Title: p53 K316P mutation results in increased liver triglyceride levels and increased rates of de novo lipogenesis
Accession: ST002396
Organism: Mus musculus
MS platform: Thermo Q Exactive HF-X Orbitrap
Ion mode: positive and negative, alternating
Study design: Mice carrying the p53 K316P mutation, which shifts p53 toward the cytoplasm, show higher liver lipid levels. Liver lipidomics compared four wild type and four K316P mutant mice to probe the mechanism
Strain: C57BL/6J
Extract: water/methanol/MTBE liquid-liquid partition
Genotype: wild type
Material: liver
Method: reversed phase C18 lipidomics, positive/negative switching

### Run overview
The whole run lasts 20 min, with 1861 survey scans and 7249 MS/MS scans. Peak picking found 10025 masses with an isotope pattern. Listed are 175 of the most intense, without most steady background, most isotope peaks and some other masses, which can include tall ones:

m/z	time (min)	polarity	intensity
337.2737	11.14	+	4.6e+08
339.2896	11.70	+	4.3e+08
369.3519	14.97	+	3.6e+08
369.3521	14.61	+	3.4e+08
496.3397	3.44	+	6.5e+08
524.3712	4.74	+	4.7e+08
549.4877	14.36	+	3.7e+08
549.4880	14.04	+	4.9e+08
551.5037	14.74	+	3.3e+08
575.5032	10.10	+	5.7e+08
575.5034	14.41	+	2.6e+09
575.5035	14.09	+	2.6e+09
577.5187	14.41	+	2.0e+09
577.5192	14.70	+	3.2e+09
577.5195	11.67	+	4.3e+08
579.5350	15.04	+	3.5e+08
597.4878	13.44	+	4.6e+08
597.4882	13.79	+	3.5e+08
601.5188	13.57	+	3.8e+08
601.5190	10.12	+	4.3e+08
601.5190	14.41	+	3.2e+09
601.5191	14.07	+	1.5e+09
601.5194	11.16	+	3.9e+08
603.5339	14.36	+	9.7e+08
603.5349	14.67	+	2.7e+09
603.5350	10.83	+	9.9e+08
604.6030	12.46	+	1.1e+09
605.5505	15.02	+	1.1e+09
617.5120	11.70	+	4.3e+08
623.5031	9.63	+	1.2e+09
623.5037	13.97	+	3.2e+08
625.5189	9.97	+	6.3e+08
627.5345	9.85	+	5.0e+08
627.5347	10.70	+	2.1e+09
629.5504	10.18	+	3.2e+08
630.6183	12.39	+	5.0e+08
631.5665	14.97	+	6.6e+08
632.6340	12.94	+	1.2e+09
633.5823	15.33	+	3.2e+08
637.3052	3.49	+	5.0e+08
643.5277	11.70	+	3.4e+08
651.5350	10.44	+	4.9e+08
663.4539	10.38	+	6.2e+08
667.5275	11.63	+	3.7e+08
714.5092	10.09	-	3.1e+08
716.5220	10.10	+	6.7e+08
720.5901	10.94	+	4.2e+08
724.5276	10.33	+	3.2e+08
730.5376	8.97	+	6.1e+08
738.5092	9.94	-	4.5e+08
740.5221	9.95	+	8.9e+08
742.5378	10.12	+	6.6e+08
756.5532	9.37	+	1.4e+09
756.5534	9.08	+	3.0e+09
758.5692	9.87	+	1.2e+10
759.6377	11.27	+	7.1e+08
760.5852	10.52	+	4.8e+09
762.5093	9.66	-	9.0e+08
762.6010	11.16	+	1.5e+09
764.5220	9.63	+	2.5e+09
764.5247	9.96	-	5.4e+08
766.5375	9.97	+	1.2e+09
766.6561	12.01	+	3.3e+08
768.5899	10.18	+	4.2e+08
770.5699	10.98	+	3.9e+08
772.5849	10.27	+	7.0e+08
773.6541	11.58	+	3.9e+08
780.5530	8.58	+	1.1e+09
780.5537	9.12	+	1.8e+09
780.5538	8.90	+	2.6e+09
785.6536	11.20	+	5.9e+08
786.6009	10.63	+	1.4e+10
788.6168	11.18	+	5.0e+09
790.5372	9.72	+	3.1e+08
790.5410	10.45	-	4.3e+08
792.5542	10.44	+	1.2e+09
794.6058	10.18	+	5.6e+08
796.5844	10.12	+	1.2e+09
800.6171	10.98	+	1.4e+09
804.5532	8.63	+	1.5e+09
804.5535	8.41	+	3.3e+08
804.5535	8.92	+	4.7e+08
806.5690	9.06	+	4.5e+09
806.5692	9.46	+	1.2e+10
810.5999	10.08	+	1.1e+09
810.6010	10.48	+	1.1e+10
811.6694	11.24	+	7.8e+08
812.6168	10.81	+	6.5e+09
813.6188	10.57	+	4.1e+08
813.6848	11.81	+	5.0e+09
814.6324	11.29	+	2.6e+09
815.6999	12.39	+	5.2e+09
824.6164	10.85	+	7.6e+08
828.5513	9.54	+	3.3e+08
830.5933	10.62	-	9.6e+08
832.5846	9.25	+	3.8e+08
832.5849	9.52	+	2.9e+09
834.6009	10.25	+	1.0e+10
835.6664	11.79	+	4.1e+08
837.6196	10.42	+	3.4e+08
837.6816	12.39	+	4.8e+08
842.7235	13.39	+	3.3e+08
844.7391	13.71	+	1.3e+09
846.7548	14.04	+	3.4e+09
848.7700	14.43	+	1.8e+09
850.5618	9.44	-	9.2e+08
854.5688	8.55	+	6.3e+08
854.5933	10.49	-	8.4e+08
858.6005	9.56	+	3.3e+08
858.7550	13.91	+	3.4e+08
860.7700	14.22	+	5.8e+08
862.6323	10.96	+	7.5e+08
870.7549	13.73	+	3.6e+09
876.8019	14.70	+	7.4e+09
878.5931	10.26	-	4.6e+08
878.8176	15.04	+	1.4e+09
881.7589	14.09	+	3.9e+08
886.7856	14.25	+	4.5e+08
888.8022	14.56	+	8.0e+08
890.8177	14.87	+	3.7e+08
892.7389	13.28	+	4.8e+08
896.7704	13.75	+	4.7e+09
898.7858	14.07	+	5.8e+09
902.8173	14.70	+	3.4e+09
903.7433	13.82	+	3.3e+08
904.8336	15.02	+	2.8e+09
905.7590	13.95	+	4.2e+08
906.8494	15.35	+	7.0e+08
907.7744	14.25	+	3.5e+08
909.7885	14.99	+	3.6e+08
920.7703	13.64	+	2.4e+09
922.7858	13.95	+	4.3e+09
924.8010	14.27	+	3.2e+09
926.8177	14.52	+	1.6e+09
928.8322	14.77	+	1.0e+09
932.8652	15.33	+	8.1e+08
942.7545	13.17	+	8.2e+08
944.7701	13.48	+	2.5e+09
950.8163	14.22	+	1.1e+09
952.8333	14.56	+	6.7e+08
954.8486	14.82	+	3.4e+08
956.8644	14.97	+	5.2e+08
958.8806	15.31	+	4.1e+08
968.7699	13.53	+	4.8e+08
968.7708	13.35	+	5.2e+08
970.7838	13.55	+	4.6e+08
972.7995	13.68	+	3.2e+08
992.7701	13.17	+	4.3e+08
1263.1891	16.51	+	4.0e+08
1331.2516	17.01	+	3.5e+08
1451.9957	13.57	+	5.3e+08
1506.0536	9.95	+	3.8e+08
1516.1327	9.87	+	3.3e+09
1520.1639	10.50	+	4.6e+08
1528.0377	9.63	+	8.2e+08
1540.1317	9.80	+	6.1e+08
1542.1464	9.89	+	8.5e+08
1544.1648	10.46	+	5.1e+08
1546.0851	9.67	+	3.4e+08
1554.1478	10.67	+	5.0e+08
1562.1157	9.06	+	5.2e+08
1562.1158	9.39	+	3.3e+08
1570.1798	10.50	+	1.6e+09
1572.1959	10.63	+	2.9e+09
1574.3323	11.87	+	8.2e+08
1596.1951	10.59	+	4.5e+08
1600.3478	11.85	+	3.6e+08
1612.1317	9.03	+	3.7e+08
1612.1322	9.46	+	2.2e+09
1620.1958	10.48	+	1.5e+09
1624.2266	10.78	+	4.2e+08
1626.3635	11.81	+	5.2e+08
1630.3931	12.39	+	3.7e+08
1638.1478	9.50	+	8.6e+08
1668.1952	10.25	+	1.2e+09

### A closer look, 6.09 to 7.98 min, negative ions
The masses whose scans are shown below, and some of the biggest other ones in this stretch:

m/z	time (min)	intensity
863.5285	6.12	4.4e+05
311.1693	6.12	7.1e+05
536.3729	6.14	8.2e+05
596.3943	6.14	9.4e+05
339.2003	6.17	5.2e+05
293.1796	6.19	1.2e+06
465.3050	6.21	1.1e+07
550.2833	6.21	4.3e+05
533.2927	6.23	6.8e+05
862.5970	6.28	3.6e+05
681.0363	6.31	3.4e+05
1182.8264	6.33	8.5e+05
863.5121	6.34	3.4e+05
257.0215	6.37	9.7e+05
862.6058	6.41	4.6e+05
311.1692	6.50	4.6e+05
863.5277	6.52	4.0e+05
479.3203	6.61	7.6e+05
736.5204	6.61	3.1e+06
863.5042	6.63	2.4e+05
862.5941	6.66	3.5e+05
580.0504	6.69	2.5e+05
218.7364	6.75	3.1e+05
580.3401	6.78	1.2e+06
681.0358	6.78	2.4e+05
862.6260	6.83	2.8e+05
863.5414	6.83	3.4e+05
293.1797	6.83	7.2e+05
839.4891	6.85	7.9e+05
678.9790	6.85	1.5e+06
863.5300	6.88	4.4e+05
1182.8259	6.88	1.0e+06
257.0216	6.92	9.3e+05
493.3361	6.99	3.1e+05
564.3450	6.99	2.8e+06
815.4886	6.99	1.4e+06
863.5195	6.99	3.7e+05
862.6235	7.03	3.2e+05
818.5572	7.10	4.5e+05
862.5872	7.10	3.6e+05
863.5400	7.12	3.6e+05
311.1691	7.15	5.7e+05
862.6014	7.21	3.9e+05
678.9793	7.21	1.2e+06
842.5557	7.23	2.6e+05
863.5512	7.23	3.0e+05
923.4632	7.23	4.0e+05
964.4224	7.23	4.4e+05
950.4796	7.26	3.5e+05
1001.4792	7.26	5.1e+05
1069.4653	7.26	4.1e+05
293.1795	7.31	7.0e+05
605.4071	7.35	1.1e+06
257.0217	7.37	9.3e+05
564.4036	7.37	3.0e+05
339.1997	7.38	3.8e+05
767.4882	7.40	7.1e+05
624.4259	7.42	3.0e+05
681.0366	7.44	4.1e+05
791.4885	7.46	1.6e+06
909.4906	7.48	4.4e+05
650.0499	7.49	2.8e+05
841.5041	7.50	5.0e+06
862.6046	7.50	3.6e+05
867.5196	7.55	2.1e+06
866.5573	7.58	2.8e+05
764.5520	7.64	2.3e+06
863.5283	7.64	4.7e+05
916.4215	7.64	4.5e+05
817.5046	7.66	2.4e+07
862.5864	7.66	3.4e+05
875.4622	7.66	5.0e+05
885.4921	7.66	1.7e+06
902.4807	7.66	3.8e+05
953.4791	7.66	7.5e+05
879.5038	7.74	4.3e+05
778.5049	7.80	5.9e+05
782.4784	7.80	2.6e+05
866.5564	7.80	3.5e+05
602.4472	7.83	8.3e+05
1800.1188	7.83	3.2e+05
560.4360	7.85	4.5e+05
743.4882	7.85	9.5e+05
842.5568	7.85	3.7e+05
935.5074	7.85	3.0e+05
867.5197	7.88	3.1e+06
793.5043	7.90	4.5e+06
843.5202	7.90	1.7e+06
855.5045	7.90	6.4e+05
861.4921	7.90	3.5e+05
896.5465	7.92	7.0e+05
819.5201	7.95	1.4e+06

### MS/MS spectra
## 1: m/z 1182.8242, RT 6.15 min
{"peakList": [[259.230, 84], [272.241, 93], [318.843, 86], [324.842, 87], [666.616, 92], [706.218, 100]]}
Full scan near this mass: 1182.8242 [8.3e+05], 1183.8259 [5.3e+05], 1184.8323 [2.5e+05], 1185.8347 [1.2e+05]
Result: Best ion formula, uncertain: C62H108N11O11-. Another ion of the same compound would help confirm this. Much of the strong signal is not assigned to this ion.

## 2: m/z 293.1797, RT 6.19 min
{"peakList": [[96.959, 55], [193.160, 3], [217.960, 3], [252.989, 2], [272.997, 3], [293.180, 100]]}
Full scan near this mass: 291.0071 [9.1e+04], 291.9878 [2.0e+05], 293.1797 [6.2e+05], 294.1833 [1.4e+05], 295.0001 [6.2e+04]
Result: Ion C14H29O4S-, likely [M-H]- of C14H30O4S; structure open.

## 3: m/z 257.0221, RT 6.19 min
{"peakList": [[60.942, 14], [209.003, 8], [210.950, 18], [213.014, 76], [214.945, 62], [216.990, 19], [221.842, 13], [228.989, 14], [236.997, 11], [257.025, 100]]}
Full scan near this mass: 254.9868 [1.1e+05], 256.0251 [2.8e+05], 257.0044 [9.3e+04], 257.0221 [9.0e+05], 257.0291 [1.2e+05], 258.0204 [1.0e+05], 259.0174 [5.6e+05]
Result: Likely nickel adduct ion: NiC6H16N2O3Cl-. A better scan would help confirm this. (p = 0.71)

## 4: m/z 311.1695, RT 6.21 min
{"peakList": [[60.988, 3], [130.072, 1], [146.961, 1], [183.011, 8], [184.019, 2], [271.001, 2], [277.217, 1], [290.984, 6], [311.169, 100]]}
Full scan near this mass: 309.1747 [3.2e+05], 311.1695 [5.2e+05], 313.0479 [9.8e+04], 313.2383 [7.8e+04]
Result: Ion C17H27O3S-, likely [M-H]- of C17H28O3S; structure open.

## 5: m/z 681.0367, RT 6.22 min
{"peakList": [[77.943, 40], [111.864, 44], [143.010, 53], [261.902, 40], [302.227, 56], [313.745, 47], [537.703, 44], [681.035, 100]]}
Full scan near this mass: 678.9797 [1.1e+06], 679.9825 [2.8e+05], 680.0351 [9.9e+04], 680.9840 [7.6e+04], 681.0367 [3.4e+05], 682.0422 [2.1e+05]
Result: Reads as inorganic or metal-containing ion. (p = 0.65)

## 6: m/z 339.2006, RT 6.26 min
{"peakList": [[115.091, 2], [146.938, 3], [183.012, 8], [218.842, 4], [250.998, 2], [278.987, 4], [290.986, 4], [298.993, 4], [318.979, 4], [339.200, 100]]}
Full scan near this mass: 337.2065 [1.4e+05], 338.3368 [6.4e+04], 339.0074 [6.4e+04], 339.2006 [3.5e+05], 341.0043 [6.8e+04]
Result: Ion C19H31O3S-, likely [M-H]- of C19H32O3S; structure open.

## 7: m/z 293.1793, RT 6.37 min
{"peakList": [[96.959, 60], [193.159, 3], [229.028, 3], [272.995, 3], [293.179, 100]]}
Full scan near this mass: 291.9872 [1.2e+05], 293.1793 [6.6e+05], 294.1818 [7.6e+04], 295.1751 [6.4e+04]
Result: Ion C14H29O4S-, likely [M-H]- of C14H30O4S; structure open.

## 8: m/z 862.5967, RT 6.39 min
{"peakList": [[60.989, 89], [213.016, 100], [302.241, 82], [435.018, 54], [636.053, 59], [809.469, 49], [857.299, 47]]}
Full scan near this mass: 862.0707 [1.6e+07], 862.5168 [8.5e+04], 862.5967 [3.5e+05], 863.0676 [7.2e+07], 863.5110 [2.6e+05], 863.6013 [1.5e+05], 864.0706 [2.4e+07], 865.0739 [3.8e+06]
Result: Best ion formula, uncertain: C49H85NO9P-. The spectrum may be mixed.

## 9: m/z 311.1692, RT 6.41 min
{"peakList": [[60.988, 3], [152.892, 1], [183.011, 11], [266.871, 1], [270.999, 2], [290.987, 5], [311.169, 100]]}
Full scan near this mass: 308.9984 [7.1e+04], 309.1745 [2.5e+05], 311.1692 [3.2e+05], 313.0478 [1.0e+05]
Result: Ion C17H27O3S-, likely [M-H]- of C17H28O3S; structure open.

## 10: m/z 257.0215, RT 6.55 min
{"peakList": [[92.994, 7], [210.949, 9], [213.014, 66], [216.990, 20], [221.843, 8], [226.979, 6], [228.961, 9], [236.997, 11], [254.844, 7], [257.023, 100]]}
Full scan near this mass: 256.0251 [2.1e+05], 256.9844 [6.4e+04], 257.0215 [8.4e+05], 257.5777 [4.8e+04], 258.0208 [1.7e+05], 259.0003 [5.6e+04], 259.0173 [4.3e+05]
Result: Likely nickel adduct ion: NiC6H16N2O3Cl-. A better scan would help confirm this. (p = 0.71)

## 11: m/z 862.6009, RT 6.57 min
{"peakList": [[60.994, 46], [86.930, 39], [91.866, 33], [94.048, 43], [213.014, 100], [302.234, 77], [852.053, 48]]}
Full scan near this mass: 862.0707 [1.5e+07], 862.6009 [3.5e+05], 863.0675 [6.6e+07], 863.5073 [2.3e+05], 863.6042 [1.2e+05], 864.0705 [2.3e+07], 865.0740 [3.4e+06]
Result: Best ion formula, uncertain: C49H85NO9P-. A better scan would help confirm this. The spectrum may be mixed.

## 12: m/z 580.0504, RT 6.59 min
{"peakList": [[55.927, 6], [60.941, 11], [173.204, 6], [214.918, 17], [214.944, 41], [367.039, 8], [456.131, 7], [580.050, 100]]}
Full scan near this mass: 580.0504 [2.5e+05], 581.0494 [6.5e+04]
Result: Reads as inorganic or metal-containing ion. (p = 0.80)

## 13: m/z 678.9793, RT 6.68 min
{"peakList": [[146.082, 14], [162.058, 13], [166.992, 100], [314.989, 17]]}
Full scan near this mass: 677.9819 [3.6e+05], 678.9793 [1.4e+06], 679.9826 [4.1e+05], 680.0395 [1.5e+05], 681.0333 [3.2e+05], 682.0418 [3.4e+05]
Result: Reads as inorganic or metal-containing ion. A better scan would help confirm this. (p = 0.78)

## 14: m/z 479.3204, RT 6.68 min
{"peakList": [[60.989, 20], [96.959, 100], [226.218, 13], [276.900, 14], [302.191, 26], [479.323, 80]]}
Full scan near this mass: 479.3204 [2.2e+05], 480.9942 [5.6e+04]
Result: Best ion formula, uncertain: C28H47O4S-.

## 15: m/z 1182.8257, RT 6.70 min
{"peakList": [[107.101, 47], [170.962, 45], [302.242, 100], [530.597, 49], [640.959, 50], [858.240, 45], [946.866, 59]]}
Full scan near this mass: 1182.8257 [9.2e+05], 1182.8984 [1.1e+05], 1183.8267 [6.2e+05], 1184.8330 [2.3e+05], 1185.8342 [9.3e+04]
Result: Best ion formula, uncertain: C62H108N11O11-. Another ion of the same compound would help confirm this. Much of the strong signal is not assigned to this ion.

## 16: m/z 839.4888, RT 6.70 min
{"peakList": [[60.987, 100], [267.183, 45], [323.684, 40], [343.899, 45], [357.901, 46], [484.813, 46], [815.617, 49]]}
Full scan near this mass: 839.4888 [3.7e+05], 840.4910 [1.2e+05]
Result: Composition C48H72O10P-; not identified further. A better scan would help confirm this. Much of the strong signal is not assigned to this ion.

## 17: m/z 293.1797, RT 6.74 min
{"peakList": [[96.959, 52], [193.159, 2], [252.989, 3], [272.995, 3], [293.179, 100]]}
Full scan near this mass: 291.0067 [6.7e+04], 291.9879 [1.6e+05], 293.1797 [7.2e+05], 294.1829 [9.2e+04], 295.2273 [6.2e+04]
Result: Ion C14H29O4S-, likely [M-H]- of C14H30O4S; structure open.

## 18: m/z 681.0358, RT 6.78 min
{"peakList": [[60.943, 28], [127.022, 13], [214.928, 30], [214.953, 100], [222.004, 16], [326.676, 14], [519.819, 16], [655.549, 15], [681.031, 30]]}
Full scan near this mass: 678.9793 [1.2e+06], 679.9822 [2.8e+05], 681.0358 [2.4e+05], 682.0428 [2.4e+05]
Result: Reads as inorganic or metal-containing ion. (p = 0.65)

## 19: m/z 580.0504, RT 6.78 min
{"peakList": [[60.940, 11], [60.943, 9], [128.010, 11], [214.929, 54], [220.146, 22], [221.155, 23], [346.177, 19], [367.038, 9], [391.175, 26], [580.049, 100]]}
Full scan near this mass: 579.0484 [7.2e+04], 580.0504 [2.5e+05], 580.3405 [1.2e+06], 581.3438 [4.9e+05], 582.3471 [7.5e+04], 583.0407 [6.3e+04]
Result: Reads as inorganic or metal-containing ion. A better scan would help confirm this. (p = 0.78) The spectrum may be mixed.

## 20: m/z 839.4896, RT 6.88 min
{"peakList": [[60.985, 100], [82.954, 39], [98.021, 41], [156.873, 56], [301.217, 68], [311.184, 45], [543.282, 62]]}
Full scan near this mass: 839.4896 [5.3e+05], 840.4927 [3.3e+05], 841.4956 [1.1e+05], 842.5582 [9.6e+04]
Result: Composition C48H72O10P-; not identified further. A better scan would help confirm this.

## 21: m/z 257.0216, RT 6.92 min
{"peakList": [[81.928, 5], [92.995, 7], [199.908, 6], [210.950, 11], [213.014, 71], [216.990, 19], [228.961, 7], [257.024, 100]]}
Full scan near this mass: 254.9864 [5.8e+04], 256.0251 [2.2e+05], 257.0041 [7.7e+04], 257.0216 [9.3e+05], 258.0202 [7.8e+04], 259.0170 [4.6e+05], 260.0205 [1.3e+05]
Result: Likely nickel adduct ion: NiC6H16N2O3Cl-. (p = 0.73)

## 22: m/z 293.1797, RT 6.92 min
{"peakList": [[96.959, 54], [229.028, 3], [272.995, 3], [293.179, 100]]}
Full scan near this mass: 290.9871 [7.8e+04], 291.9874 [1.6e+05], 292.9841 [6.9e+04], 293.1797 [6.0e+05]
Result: Ion C14H29O4S-, likely [M-H]- of C14H30O4S; structure open.

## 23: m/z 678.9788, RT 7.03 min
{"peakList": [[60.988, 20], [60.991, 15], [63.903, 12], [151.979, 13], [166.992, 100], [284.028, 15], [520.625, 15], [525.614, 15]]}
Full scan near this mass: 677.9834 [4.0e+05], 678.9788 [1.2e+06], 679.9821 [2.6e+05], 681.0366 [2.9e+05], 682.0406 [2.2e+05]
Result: Reads as inorganic or metal-containing ion. A better scan would help confirm this. (p = 0.78)

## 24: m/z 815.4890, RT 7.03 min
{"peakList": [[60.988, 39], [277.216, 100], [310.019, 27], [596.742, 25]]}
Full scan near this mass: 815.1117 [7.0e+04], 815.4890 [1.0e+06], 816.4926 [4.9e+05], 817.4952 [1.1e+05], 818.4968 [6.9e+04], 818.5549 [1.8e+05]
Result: Best ion formula, uncertain: C46H72O10P-.

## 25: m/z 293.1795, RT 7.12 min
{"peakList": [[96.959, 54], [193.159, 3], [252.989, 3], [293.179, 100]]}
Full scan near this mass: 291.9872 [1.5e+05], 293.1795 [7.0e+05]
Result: Ion C14H29O4S-, likely [M-H]- of C14H30O4S; structure open.

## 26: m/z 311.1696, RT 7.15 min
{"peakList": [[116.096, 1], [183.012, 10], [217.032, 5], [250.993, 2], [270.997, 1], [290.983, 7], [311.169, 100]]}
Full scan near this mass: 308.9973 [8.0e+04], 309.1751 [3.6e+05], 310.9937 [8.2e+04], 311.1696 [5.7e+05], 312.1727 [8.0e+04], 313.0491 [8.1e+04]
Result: Ion C17H27O3S-, likely [M-H]- of C17H28O3S; structure open.

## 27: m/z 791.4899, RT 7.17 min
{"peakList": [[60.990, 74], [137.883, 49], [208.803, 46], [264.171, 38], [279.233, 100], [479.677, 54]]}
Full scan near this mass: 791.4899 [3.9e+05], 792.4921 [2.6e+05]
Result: Best ion formula, uncertain: C44H72O10P-. A better scan would help confirm this. Much of the strong signal is not assigned to this ion.

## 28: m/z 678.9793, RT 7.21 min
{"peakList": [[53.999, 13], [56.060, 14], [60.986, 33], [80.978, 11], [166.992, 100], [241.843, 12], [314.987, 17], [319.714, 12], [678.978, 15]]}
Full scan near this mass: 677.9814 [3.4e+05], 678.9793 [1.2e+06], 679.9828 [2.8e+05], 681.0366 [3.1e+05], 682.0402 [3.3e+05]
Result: Reads as inorganic or metal-containing ion. A better scan would help confirm this. (p = 0.78)

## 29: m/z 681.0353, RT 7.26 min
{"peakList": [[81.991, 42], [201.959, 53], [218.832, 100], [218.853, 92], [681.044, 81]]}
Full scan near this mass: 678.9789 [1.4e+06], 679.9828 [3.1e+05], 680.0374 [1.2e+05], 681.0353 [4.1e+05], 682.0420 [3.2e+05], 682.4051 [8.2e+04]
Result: Reads as inorganic or metal-containing ion. (p = 0.65)

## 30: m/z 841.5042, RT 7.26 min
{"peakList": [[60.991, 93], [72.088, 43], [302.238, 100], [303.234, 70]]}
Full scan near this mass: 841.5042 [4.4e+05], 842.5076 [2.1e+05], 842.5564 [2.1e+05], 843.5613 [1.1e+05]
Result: Ion C48H74O10P-, likely [M-H]- of C48H75O10P; structure open. (p = 0.93). Likely class: Glycerophospholipids. A better scan would help confirm this.
Peak assignments: 303.234: C20H31O2-

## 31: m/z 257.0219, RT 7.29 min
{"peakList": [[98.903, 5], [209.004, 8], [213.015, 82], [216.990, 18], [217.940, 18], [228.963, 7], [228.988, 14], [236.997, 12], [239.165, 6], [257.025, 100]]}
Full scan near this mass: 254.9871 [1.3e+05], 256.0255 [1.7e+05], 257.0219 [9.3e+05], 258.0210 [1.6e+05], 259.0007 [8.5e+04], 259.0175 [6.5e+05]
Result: Likely nickel adduct ion: NiC6H16N2O3Cl-. A better scan would help confirm this. (p = 0.71)

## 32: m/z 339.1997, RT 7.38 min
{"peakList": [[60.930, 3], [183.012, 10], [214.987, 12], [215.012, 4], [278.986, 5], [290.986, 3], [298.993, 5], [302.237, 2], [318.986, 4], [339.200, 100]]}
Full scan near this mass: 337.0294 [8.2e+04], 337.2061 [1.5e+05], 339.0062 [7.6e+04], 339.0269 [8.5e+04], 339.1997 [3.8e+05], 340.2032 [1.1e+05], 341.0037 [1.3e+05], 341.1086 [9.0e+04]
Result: Best ion formula, uncertain: C19H31O3S-. A better scan would help confirm this.

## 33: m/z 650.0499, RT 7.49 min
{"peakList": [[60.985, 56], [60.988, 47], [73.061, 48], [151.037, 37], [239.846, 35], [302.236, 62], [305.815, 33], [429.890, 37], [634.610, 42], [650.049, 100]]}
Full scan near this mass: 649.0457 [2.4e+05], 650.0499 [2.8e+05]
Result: Reads as inorganic or metal-containing ion. (p = 0.65)

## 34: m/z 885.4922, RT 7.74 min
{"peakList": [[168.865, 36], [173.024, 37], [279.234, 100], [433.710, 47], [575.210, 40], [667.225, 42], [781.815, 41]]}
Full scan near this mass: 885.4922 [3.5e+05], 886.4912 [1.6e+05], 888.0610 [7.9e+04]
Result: Best ion formula, uncertain: C47H75NaO12P-. Another ion of the same compound would help confirm this.

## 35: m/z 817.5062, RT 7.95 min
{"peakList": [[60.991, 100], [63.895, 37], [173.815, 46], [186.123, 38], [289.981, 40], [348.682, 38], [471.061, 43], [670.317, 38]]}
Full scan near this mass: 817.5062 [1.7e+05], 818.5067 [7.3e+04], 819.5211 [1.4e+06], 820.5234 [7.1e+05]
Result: Best ion formula, uncertain: C46H74O10P-. A better scan would help confirm this. Much of the strong signal is not assigned to this ion.

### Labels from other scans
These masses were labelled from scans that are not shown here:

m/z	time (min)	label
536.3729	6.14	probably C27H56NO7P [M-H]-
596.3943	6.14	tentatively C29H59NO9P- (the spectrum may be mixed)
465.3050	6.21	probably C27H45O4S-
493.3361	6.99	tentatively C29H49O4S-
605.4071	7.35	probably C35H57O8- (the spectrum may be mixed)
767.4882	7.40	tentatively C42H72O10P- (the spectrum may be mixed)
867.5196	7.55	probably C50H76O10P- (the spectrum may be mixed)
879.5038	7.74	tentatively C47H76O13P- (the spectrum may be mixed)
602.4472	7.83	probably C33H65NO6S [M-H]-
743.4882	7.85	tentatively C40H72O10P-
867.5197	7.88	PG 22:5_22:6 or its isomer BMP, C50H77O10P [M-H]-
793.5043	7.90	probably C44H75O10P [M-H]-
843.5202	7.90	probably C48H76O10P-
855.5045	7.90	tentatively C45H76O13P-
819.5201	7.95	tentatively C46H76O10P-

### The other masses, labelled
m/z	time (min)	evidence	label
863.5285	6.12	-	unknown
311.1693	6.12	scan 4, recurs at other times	probably C17H28O3S [M-H]- (perhaps background, or a peak's tail)
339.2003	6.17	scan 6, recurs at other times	probably C19H32O3S [M-H]- (perhaps background, or a peak's tail)
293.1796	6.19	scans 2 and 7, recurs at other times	probably C14H30O4S [M-H]- (perhaps background, or a peak's tail)
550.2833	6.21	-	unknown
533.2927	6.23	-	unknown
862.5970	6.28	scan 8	tentatively C49H85NO9P- (the spectrum may be mixed)
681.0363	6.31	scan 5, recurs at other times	probably an inorganic or metal-containing ion (perhaps background, or a peak's tail)
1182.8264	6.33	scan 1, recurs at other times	tentatively C62H108N11O11- (the spectrum may be mixed) (perhaps background, or a peak's tail)
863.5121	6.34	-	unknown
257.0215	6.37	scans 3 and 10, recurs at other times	probably a nickel adduct ion (perhaps background, or a peak's tail)
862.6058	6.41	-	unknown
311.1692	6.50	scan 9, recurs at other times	probably C17H28O3S [M-H]- (perhaps background, or a peak's tail)
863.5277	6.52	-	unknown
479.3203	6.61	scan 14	tentatively C28H47O4S-
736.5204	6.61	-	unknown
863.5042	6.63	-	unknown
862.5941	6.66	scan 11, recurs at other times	tentatively C49H85NO9P- (the spectrum may be mixed) (perhaps background, or a peak's tail)
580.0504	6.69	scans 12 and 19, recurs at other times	probably an inorganic or metal-containing ion (perhaps background, or a peak's tail)
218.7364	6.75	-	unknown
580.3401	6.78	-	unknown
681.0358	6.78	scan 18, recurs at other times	probably an inorganic or metal-containing ion (perhaps background, or a peak's tail)
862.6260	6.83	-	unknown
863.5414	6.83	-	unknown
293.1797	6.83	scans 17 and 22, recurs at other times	probably C14H30O4S [M-H]- (perhaps background, or a peak's tail)
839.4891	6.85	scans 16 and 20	probably C48H72O10P- (the spectrum may be mixed)
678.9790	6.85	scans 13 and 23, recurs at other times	probably an inorganic or metal-containing ion (perhaps background, or a peak's tail)
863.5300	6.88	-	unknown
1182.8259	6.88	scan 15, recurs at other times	tentatively C62H108N11O11- (the spectrum may be mixed) (perhaps background, or a peak's tail)
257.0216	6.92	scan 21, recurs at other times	probably a nickel adduct ion (perhaps background, or a peak's tail)
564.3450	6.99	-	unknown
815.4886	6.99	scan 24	tentatively C46H72O10P-
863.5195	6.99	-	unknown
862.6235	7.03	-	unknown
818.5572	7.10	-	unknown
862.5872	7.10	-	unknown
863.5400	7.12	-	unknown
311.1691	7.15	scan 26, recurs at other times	probably C17H28O3S [M-H]- (perhaps background, or a peak's tail)
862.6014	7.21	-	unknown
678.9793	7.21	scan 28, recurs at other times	probably an inorganic or metal-containing ion (perhaps background, or a peak's tail)
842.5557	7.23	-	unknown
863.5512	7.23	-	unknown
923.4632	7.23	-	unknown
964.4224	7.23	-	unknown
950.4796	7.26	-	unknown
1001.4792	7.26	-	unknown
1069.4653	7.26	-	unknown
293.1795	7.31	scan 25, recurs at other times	probably C14H30O4S [M-H]- (perhaps background, or a peak's tail)
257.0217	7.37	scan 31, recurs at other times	probably a nickel adduct ion (perhaps background, or a peak's tail)
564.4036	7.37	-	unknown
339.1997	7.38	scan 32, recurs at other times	tentatively C19H31O3S- (perhaps background, or a peak's tail)
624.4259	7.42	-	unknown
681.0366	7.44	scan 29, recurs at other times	probably an inorganic or metal-containing ion (perhaps background, or a peak's tail)
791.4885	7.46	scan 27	tentatively C44H72O10P- (the spectrum may be mixed)
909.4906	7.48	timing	probably [M-H+HCOONa]- of the molecule that gives 841.5041 (C48H75O10P)
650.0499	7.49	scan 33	probably an inorganic or metal-containing ion
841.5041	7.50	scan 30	probably C48H75O10P [M-H]-
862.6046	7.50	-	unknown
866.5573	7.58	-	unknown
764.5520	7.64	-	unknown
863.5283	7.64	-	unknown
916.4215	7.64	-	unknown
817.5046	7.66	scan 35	tentatively C46H74O10P- (the spectrum may be mixed)
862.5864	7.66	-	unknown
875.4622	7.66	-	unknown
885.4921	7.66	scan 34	tentatively C47H75NaO12P-
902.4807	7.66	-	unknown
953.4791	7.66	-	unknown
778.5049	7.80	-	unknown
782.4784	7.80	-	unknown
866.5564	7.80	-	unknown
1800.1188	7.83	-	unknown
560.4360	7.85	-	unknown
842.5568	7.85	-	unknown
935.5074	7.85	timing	probably [M-H+HCOONa]- of the molecule that gives 867.5197 (PG 22:5_22:6 or its isomer BMP)
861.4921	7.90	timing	probably [M-H+HCOONa]- of the molecule that gives 793.5043 (C44H75O10P)
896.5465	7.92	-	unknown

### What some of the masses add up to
- At 7.50 min, 2 masses probably come from one molecule, C48H75O10P: 841.5041 [M-H]- and 909.4906 [M-H+HCOONa]-.
- At 7.88 min, 2 masses probably come from one molecule, PG 22:5_22:6 or its isomer BMP (C50H77O10P): 867.5197 [M-H]- and 935.5074 [M-H+HCOONa]-.
- At 7.90 min, 2 masses probably come from one molecule, C44H75O10P: 793.5043 [M-H]- and 861.4921 [M-H+HCOONa]-.